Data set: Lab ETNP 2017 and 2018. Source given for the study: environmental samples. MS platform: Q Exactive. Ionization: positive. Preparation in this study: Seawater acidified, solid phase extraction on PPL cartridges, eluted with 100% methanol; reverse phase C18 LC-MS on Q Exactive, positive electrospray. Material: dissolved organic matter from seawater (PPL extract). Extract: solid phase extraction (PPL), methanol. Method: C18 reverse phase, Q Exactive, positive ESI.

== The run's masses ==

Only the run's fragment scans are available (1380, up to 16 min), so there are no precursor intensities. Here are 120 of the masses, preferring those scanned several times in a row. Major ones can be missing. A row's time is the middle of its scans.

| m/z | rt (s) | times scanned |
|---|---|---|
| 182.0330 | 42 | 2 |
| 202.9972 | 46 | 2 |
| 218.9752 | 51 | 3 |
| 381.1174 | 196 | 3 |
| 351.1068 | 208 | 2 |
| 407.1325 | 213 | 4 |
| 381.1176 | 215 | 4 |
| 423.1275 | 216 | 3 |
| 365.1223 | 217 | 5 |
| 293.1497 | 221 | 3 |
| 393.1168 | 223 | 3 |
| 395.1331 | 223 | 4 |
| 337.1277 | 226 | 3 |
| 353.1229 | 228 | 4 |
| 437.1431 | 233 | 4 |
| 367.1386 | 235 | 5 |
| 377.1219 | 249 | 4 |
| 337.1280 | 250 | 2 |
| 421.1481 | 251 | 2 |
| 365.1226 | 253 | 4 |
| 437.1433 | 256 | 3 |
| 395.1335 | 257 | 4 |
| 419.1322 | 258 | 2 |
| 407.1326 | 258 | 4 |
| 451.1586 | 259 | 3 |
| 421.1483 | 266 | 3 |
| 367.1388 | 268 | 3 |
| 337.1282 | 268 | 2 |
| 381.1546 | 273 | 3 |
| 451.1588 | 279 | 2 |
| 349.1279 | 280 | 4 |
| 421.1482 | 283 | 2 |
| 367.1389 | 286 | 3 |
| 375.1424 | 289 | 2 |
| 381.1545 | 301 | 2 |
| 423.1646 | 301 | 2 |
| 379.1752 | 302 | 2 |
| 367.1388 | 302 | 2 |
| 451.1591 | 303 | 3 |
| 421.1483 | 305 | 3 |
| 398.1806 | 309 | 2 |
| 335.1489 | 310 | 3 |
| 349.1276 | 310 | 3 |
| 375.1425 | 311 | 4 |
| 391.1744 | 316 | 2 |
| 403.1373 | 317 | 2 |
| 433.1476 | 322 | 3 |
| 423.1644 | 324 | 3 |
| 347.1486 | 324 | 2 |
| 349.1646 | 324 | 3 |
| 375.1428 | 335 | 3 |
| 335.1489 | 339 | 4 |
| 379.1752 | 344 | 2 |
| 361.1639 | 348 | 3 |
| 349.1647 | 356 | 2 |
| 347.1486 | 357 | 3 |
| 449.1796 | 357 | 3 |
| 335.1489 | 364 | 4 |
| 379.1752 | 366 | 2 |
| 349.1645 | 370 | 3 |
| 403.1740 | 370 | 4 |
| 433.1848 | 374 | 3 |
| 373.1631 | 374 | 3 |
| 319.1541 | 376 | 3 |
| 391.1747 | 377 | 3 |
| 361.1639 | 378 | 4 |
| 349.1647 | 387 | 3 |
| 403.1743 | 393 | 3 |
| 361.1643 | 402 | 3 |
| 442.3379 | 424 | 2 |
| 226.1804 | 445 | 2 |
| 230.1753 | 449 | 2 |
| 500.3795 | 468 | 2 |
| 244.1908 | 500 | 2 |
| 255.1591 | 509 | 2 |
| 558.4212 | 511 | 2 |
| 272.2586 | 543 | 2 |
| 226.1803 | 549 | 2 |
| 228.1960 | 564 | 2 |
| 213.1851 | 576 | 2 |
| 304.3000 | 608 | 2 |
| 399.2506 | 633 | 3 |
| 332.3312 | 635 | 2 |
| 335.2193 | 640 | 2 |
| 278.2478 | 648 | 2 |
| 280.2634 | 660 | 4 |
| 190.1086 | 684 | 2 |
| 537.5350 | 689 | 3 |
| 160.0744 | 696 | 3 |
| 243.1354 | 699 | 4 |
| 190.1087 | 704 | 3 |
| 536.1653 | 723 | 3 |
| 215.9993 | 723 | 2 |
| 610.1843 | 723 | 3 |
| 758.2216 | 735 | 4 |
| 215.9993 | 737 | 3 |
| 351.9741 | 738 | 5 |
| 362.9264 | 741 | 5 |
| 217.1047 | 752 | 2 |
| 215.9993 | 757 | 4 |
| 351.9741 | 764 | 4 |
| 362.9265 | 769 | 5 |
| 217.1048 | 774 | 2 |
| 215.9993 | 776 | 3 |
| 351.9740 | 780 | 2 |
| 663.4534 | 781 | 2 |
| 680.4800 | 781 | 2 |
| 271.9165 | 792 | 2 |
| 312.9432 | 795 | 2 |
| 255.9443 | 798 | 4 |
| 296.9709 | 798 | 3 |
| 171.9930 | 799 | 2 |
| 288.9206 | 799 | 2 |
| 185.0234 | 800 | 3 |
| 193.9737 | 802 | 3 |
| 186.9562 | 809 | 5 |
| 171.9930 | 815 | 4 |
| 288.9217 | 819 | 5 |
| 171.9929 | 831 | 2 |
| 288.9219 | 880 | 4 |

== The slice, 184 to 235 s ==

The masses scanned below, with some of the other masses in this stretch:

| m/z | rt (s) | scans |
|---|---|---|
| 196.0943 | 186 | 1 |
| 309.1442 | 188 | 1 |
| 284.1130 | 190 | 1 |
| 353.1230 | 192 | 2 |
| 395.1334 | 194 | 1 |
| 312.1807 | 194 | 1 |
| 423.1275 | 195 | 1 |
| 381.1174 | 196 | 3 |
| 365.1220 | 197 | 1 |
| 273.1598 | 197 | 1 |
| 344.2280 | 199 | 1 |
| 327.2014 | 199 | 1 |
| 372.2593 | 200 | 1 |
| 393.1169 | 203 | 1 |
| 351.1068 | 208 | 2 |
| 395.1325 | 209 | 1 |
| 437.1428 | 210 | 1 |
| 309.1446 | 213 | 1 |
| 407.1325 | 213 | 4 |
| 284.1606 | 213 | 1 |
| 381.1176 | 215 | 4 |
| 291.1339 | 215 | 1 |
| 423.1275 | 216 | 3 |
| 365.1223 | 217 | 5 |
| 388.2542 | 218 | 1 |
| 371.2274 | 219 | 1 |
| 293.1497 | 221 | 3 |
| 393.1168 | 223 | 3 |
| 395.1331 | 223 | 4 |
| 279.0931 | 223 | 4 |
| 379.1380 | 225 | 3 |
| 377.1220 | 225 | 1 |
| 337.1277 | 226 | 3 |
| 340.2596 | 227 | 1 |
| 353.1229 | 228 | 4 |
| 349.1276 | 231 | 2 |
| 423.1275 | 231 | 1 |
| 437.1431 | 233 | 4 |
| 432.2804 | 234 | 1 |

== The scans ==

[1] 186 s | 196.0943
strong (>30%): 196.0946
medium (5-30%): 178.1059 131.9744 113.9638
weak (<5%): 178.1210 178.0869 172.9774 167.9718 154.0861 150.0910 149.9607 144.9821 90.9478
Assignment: Reads as inorganic or metal-containing ion. Confidence 0.80.

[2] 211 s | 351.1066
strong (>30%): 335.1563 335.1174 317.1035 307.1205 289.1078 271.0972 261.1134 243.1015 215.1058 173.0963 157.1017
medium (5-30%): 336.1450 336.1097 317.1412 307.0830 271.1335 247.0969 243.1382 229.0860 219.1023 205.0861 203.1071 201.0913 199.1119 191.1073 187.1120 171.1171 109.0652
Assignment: Ion formula probably C17H19O8+. Another ion of the same compound would help confirm this. Confidence 0.66.
Annotated peaks: 289.1078 = C16H17O5+ (loss of CH2O3); 271.0972 = C16H15O4+ (loss of CH4O4); 247.0969 = C14H15O4+; 243.1015 = C15H15O3+; 229.0860 = C14H13O3+; 219.1023 = C13H15O3+; 215.1058 = C14H15O2+; 205.0861 = C12H13O3+; 203.1071 = C13H15O2+; 201.0913 = C13H13O2+; 199.1119 = C14H15O+; 191.1073 = C12H15O2+; 187.1120 = C13H15O+; 173.0963 = C12H13O+; 171.1171 = C13H15+; 157.1017 = C12H13+; 109.0652 = C7H9O+

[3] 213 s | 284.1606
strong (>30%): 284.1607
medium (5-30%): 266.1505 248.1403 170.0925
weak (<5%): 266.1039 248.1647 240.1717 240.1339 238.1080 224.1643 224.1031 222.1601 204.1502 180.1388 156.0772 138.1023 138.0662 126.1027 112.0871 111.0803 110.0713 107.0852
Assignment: Ion formula probably C13H22N3O4+. Confidence 0.85.
Annotated peaks: 284.1607 = C13H22N3O4+ (precursor); 266.1505 = C13H20N3O3+ (loss of H2O); 248.1403 = C13H18N3O2+ (loss of 2 H2O); 240.1717 = C12H22N3O2+ (loss of CO2); 240.1339 = C11H18N3O3+ (loss of C2H4O); 238.1080 = C12H16NO4+ (loss of CH6N2); 224.1031 = C10H14N3O3+ (loss of C3H8O); 222.1601 = C12H20N3O+ (loss of CH2O3); 204.1502 = C12H18N3+ (loss of CH4O4); 180.1388 = C11H18NO+; 170.0925 = C7H12N3O2+; 156.0772 = C6H10N3O2+; 138.1023 = C7H12N3+; 138.0662 = C6H8N3O+; 126.1027 = C6H12N3+; 112.0871 = C5H10N3+; 111.0803 = C7H11O+; 110.0713 = C5H8N3+; 107.0852 = C8H11+

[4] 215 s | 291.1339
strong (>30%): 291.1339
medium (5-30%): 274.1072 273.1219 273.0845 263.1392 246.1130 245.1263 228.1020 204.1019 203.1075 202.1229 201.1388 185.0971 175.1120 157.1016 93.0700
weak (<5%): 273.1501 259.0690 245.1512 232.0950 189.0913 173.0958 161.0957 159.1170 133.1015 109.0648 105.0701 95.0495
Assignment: Ion formula C15H19N2O4+; adduct and structure open. Confidence 0.98.
Chance of each structure for C15H18N2O4 [M+H]+: CC1=C(CCCCCC2=C(C)C(=O)NC2=O)C(=O)NC1=O (in silico) (0.08); 3-[7-(2,5-dioxopyrrol-3-yl)heptyl]pyrrole-2,5-dione, O=C1C=C(CCCCCCCC2=CC(=O)NC2=O)C(=O)N1 (0.08); 3-[6-(2,5-dioxopyrrol-3-yl)heptyl]pyrrole-2,5-dione, CC(CCCCCC1=CC(=O)NC1=O)C1=CC(=O)NC1=O (0.05); something else (0.79)
Annotated peaks: 291.1339 = C15H19N2O4+ (precursor); 274.1072 = C15H16NO4+ (loss of NH3); 263.1392 = C14H19N2O3+ (loss of CO); 246.1130 = C14H16NO3+ (loss of CH3NO); 228.1020 = C14H14NO2+ (loss of CH5NO2); 204.1019 = C12H14NO2+ (loss of C3H5NO2); 203.1075 = C13H15O2+ (loss of C2H4N2O2); 202.1229 = C13H16NO+ (loss of C2H3NO3); 201.1388 = C13H17N2+ (loss of C2H2O4); 189.0913 = C12H13O2+; 185.0971 = C13H13O+; 175.1120 = C12H15O+; 173.0958 = C12H13O+; 161.0957 = C11H13O+; 159.1170 = C12H15+; 157.1016 = C12H13+; 133.1015 = C10H13+; 109.0648 = C7H9O+; 105.0701 = C8H9+; 95.0495 = C6H7O+; 93.0700 = C7H9+

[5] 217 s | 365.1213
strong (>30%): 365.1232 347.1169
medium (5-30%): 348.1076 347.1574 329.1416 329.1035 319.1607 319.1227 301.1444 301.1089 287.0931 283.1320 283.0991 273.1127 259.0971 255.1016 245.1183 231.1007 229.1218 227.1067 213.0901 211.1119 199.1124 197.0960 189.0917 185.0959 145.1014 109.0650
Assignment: Ion formula probably C18H21O8+.

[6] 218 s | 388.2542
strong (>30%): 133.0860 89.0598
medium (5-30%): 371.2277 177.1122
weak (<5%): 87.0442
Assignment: C16H34O9, seen as [M+NH4]+; assigned to Octaethylene glycol, OCCOCCOCCOCCOCCOCCOCCOCCO. Confidence 0.90.
Chance of each structure for C16H34O9 [M+NH4]+: Octaethylene glycol, OCCOCCOCCOCCOCCOCCOCCOCCO (0.90); something else (0.10)
Annotated peaks: 371.2277 = C16H35O9+ (loss of NH3); 177.1122 = C8H17O4+ (piece *CCOCCOCCOCCO); 133.0860 = C6H13O3+ (piece *CCOCCOCCO); 89.0598 = C4H9O2+ (piece *CCOCCO); 87.0442 = C4H7O2+

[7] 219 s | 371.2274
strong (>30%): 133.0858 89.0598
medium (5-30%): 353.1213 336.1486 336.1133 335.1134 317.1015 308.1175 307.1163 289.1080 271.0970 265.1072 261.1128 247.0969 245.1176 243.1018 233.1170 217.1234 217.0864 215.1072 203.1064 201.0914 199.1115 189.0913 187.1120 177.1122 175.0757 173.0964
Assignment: Comes out with scan 6, and the two masses fit one molecule, C16H34O9, as [M+NH4]+ there and [M+H]+ here. Likely Octaethylene glycol, OCCOCCOCCOCCOCCOCCOCCOCCO or a close isomer (C16H34O9, [M+H]+).

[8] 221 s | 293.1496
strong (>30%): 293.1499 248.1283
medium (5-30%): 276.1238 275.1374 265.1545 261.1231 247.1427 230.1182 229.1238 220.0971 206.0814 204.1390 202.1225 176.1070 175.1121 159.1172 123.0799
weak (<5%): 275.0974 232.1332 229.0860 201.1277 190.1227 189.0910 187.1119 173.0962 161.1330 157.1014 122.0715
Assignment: Ion formula C15H21N2O4+; adduct and structure open. Confidence 0.99.
Chance of each structure for C15H20N2O4 [M+H]+: Bripiodionen, CC(C)C1OC(=C2C(=O)C(CC(N)=O)N=C2O)C=CC1C (0.06); Epiderstatin, CC1CC(C)C(O)=NC1=CC(=O)CC1CC(=O)N=C(O)C1 (0.05); something else (0.89)
Annotated peaks: 293.1499 = C15H21N2O4+ (precursor); 276.1238 = C15H18NO4+ (loss of NH3); 265.1545 = C14H21N2O3+ (loss of CO); 261.1231 = C14H17N2O3+ (loss of CH4O); 248.1283 = C14H18NO3+ (loss of CH3NO); 232.1332 = C14H18NO2+ (loss of CH3NO2); 230.1182 = C14H16NO2+ (loss of CH5NO2); 229.0860 = C14H13O3+; 220.0971 = C12H14NO3+ (loss of C3H7NO); 206.0814 = C11H12NO3+ (loss of C4H9NO); 204.1390 = C13H18NO+ (loss of C2H3NO3); 202.1225 = C13H16NO+ (loss of C2H5NO3); 201.1277 = C14H17O+ (loss of CH4N2O3); 190.1227 = C12H16NO+; 189.0910 = C12H13O2+; 187.1119 = C13H15O+; 176.1070 = C11H14NO+; 175.1121 = C12H15O+; 173.0962 = C12H13O+; 161.1330 = C12H17+; 159.1172 = C12H15+; 157.1014 = C12H13+; 123.0799 = C8H11O+

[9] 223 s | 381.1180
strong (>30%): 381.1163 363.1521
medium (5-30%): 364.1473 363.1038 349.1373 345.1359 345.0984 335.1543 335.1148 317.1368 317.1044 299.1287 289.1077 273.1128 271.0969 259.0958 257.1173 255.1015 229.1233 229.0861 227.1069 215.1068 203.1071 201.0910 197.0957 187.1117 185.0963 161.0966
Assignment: Ion formula probably C18H21O9+. Confidence 0.58.
Annotated peaks: 381.1163 = C18H21O9+ (precursor); 289.1077 = C16H17O5+ (loss of C2H4O4); 273.1128 = C16H17O4+; 271.0969 = C16H15O4+; 259.0958 = C15H15O4+; 257.1173 = C16H17O3+; 255.1015 = C16H15O3+; 229.1233 = C15H17O2+; 229.0861 = C14H13O3+; 227.1069 = C15H15O2+; 215.1068 = C14H15O2+; 203.1071 = C13H15O2+; 201.0910 = C13H13O2+; 197.0957 = C14H13O+; 187.1117 = C13H15O+; 185.0963 = C13H13O+; 161.0966 = C11H13O+

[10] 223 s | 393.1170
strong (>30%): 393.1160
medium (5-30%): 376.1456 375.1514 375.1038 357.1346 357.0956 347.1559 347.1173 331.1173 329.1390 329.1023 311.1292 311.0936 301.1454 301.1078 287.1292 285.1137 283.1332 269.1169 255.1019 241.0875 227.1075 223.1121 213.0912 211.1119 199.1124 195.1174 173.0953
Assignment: Ion formula probably C19H21O9+. Possibly formed in the source.

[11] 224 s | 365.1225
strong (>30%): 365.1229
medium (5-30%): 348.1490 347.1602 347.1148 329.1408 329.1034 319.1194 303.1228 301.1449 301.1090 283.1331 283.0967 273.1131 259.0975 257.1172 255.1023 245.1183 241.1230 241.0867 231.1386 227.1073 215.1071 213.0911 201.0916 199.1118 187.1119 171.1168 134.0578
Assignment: Ion formula probably C18H21O8+. Confidence 0.85.
Annotated peaks: 365.1229 = C18H21O8+ (precursor); 303.1228 = C17H19O5+ (loss of CH2O3); 283.0967 = C17H15O4+; 273.1131 = C16H17O4+ (loss of C2H4O4); 259.0975 = C15H15O4+; 257.1172 = C16H17O3+; 255.1023 = C16H15O3+; 245.1183 = C15H17O3+; 241.1230 = C16H17O2+; 241.0867 = C15H13O3+; 231.1386 = C15H19O2+; 227.1073 = C15H15O2+; 215.1071 = C14H15O2+; 213.0911 = C14H13O2+; 201.0916 = C13H13O2+; 199.1118 = C14H15O+; 187.1119 = C13H15O+; 171.1168 = C13H15+

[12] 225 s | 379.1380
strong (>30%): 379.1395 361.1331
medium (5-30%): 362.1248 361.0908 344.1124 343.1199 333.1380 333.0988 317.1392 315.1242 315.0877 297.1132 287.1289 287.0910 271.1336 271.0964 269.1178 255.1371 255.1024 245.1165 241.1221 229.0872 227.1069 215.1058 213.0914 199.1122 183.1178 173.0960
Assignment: Ion C19H23O8+, likely [M+H]+ of C19H22O8; structure open. Confidence 0.81.
Annotated peaks: 379.1395 = C19H23O8+ (precursor); 317.1392 = C18H21O5+ (loss of CH2O3); 297.1132 = C18H17O4+; 287.1289 = C17H19O4+ (loss of C2H4O4); 287.0910 = C16H15O5+ (loss of C3H8O3); 271.1336 = C17H19O3+; 271.0964 = C16H15O4+; 269.1178 = C17H17O3+; 255.1024 = C16H15O3+; 245.1165 = C15H17O3+; 241.1221 = C16H17O2+; 227.1069 = C15H15O2+; 215.1058 = C14H15O2+; 213.0914 = C14H13O2+; 199.1122 = C14H15O+; 183.1178 = C14H15+; 173.0960 = C12H13O+

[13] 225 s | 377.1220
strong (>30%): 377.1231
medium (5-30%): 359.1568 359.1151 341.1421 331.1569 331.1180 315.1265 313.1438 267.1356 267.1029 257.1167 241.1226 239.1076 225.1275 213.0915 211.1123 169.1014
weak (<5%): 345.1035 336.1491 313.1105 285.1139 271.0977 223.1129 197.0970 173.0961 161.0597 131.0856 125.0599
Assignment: Ion formula probably C19H21O8+. Possibly formed in the source.

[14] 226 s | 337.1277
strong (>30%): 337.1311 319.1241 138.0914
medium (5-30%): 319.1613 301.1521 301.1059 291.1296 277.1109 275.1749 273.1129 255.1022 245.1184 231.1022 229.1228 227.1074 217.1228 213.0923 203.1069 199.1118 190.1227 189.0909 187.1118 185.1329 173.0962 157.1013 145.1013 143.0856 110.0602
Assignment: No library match. No confident formula. Precursor loses HCl to 301.1521, 2 H2O to 301.1059, CH2O2 + H2O to 273.1129. Fragments with one fitting formula: 157.1013 C12H13+, 145.1013 C11H13+, 143.0856 C11H11+, 138.0914 C8H12NO+, 110.0602 C6H8NO+.

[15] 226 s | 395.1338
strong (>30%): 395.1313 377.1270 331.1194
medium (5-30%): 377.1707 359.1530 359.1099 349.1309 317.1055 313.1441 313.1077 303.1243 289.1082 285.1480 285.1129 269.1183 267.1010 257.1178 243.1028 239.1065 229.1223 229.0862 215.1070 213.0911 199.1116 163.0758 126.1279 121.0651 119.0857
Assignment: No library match. No confident formula. Fragments with one fitting formula: 126.1279 C8H16N+, 121.0651 C8H9O+, 119.0857 C9H11+.

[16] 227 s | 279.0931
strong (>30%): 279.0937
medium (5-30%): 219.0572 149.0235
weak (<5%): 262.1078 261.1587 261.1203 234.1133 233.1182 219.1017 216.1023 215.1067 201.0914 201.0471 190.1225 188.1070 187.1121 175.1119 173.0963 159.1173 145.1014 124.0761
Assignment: Ion formula probably C18H16OP+. A better scan would help confirm this.

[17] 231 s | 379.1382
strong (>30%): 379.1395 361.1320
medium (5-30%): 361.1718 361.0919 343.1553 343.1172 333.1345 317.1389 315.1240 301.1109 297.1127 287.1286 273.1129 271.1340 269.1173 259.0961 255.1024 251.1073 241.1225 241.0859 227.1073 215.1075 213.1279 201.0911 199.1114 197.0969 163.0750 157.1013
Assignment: Ion formula C19H23O8+; adduct and structure open. Confidence 0.98.
Annotated peaks: 379.1395 = C19H23O8+ (precursor); 343.1172 = C19H19O6+ (loss of 2 H2O); 333.1345 = C18H21O6+ (loss of CH2O2); 317.1389 = C18H21O5+ (loss of CH2O3); 297.1127 = C18H17O4+; 287.1286 = C17H19O4+ (loss of C2H4O4); 273.1129 = C16H17O4+; 271.1340 = C17H19O3+; 269.1173 = C17H17O3+; 259.0961 = C15H15O4+; 255.1024 = C16H15O3+; 251.1073 = C17H15O2+; 241.1225 = C16H17O2+; 241.0859 = C15H13O3+; 227.1073 = C15H15O2+; 215.1075 = C14H15O2+; 213.1279 = C15H17O+; 201.0911 = C13H13O2+; 199.1114 = C14H15O+; 197.0969 = C14H13O+; 163.0750 = C10H11O2+; 157.1013 = C12H13+

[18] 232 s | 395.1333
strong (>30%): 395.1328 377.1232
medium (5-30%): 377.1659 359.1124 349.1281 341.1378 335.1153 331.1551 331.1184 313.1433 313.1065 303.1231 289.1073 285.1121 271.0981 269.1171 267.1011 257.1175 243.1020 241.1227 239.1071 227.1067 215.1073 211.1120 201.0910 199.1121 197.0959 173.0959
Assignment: Ion formula C19H23O9+; adduct and structure open. Confidence 1.00.
Annotated peaks: 395.1328 = C19H23O9+ (precursor); 377.1232 = C19H21O8+ (loss of H2O); 359.1124 = C19H19O7+ (loss of 2 H2O); 349.1281 = C18H21O7+ (loss of CH2O2); 331.1184 = C18H19O6+ (loss of CH2O2 + H2O); 313.1065 = C18H17O5+; 303.1231 = C17H19O5+ (loss of C2H4O4); 289.1073 = C16H17O5+; 285.1121 = C17H17O4+; 269.1171 = C17H17O3+; 267.1011 = C17H15O3+; 257.1175 = C16H17O3+; 243.1020 = C15H15O3+; 241.1227 = C16H17O2+; 239.1071 = C16H15O2+; 227.1067 = C15H15O2+; 215.1073 = C14H15O2+; 211.1120 = C15H15O+; 201.0910 = C13H13O2+; 199.1121 = C14H15O+; 197.0959 = C14H13O+; 173.0959 = C12H13O+

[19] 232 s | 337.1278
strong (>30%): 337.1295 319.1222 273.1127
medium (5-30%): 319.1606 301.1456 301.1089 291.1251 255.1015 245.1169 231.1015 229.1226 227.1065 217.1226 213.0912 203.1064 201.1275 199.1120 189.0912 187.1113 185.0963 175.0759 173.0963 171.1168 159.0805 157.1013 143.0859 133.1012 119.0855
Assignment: Ion formula probably C17H21O7+. A better scan would help confirm this. Confidence 0.82.
Annotated peaks: 337.1295 = C17H21O7+ (precursor); 273.1127 = C16H17O4+ (loss of CH2O2 + H2O); 255.1015 = C16H15O3+; 245.1169 = C15H17O3+ (loss of C2H4O4); 231.1015 = C14H15O3+; 229.1226 = C15H17O2+; 227.1065 = C15H15O2+; 217.1226 = C14H17O2+; 213.0912 = C14H13O2+; 203.1064 = C13H15O2+; 201.1275 = C14H17O+; 199.1120 = C14H15O+; 189.0912 = C12H13O2+; 187.1113 = C13H15O+; 185.0963 = C13H13O+; 175.0759 = C11H11O2+; 173.0963 = C12H13O+; 171.1168 = C13H15+; 159.0805 = C11H11O+; 157.1013 = C12H13+; 143.0859 = C11H11+; 133.1012 = C10H13+; 119.0855 = C9H11+

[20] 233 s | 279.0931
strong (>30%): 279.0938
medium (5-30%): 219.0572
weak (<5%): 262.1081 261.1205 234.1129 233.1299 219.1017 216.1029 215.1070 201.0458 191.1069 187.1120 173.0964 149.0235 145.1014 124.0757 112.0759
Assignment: Ion formula probably C18H16OP+. A better scan would help confirm this.

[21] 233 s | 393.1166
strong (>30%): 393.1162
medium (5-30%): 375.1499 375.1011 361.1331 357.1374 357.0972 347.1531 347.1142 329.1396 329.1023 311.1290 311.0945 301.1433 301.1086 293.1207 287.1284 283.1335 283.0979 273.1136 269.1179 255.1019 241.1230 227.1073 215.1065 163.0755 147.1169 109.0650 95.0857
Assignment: Ion formula probably C19H21O9+. Possibly formed in the source. Confidence 0.90.
Annotated peaks: 393.1162 = C19H21O9+ (precursor); 357.0972 = C19H17O7+ (loss of 2 H2O); 329.1023 = C18H17O6+ (loss of CH2O2 + H2O); 287.1284 = C17H19O4+; 269.1179 = C17H17O3+; 255.1019 = C16H15O3+; 241.1230 = C16H17O2+; 227.1073 = C15H15O2+; 215.1065 = C14H15O2+; 163.0755 = C10H11O2+; 147.1169 = C11H15+; 109.0650 = C7H9O+; 95.0857 = C7H11+

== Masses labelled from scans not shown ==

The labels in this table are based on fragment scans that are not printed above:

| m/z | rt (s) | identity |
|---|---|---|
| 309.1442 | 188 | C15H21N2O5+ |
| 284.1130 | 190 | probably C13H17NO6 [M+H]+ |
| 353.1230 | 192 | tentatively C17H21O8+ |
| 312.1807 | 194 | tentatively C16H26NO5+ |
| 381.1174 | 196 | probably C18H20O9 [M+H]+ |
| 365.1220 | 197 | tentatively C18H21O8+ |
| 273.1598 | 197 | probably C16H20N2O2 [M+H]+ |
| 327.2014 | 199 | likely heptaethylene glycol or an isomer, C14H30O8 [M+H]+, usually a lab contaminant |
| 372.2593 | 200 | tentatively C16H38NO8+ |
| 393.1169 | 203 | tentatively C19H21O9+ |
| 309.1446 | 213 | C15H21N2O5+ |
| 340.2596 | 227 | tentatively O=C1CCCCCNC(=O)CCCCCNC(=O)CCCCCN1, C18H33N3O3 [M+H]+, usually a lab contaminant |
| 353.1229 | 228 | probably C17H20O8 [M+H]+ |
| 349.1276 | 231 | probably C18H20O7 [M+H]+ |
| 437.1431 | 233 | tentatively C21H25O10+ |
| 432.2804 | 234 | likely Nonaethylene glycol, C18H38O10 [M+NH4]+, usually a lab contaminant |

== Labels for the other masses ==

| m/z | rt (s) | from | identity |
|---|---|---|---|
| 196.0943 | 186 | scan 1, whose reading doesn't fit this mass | unlabelled |
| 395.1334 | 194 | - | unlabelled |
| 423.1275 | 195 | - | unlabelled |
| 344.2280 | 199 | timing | probably [M+NH4]+ of the molecule that gives 327.2014 (likely heptaethylene glycol or an isomer), usually a lab contaminant |
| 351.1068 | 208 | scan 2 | tentatively C17H19O8+ |
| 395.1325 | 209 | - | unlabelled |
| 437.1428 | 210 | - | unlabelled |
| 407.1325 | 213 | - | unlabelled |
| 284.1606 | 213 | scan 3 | tentatively C13H22N3O4+ |
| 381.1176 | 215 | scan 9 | tentatively C18H21O9+ |
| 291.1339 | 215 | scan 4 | C15H19N2O4+ |
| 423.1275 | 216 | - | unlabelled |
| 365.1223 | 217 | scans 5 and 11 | tentatively C18H21O8+ |
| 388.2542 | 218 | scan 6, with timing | probably [M+NH4]+ of the molecule that gives 371.2274 (likely Octaethylene glycol or an isomer), usually a lab contaminant |
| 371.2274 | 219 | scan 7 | likely Octaethylene glycol or an isomer, C16H34O9 [M+H]+, usually a lab contaminant |
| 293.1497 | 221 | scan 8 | C15H21N2O4+ |
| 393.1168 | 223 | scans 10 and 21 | tentatively C19H21O9+ |
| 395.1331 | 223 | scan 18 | C19H23O9+ |
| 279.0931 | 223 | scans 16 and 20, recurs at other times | tentatively C18H16OP+ (perhaps background, or a peak's tail) |
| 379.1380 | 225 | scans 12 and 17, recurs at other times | probably C19H22O8 [M+H]+ (perhaps background, or a peak's tail) |
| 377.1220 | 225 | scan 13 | tentatively C19H21O8+ |
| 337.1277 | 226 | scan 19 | tentatively C17H21O7+ |
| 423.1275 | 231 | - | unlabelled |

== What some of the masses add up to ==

- At 199 s, 2 masses probably come from one molecule, likely heptaethylene glycol or an isomer (C14H30O8), usually a lab contaminant: 327.2014 [M+H]+ and 344.2280 [M+NH4]+.
- At 219 s, 2 masses probably come from one molecule, likely Octaethylene glycol or an isomer (C16H34O9), usually a lab contaminant: 371.2274 [M+H]+ and 388.2542 [M+NH4]+.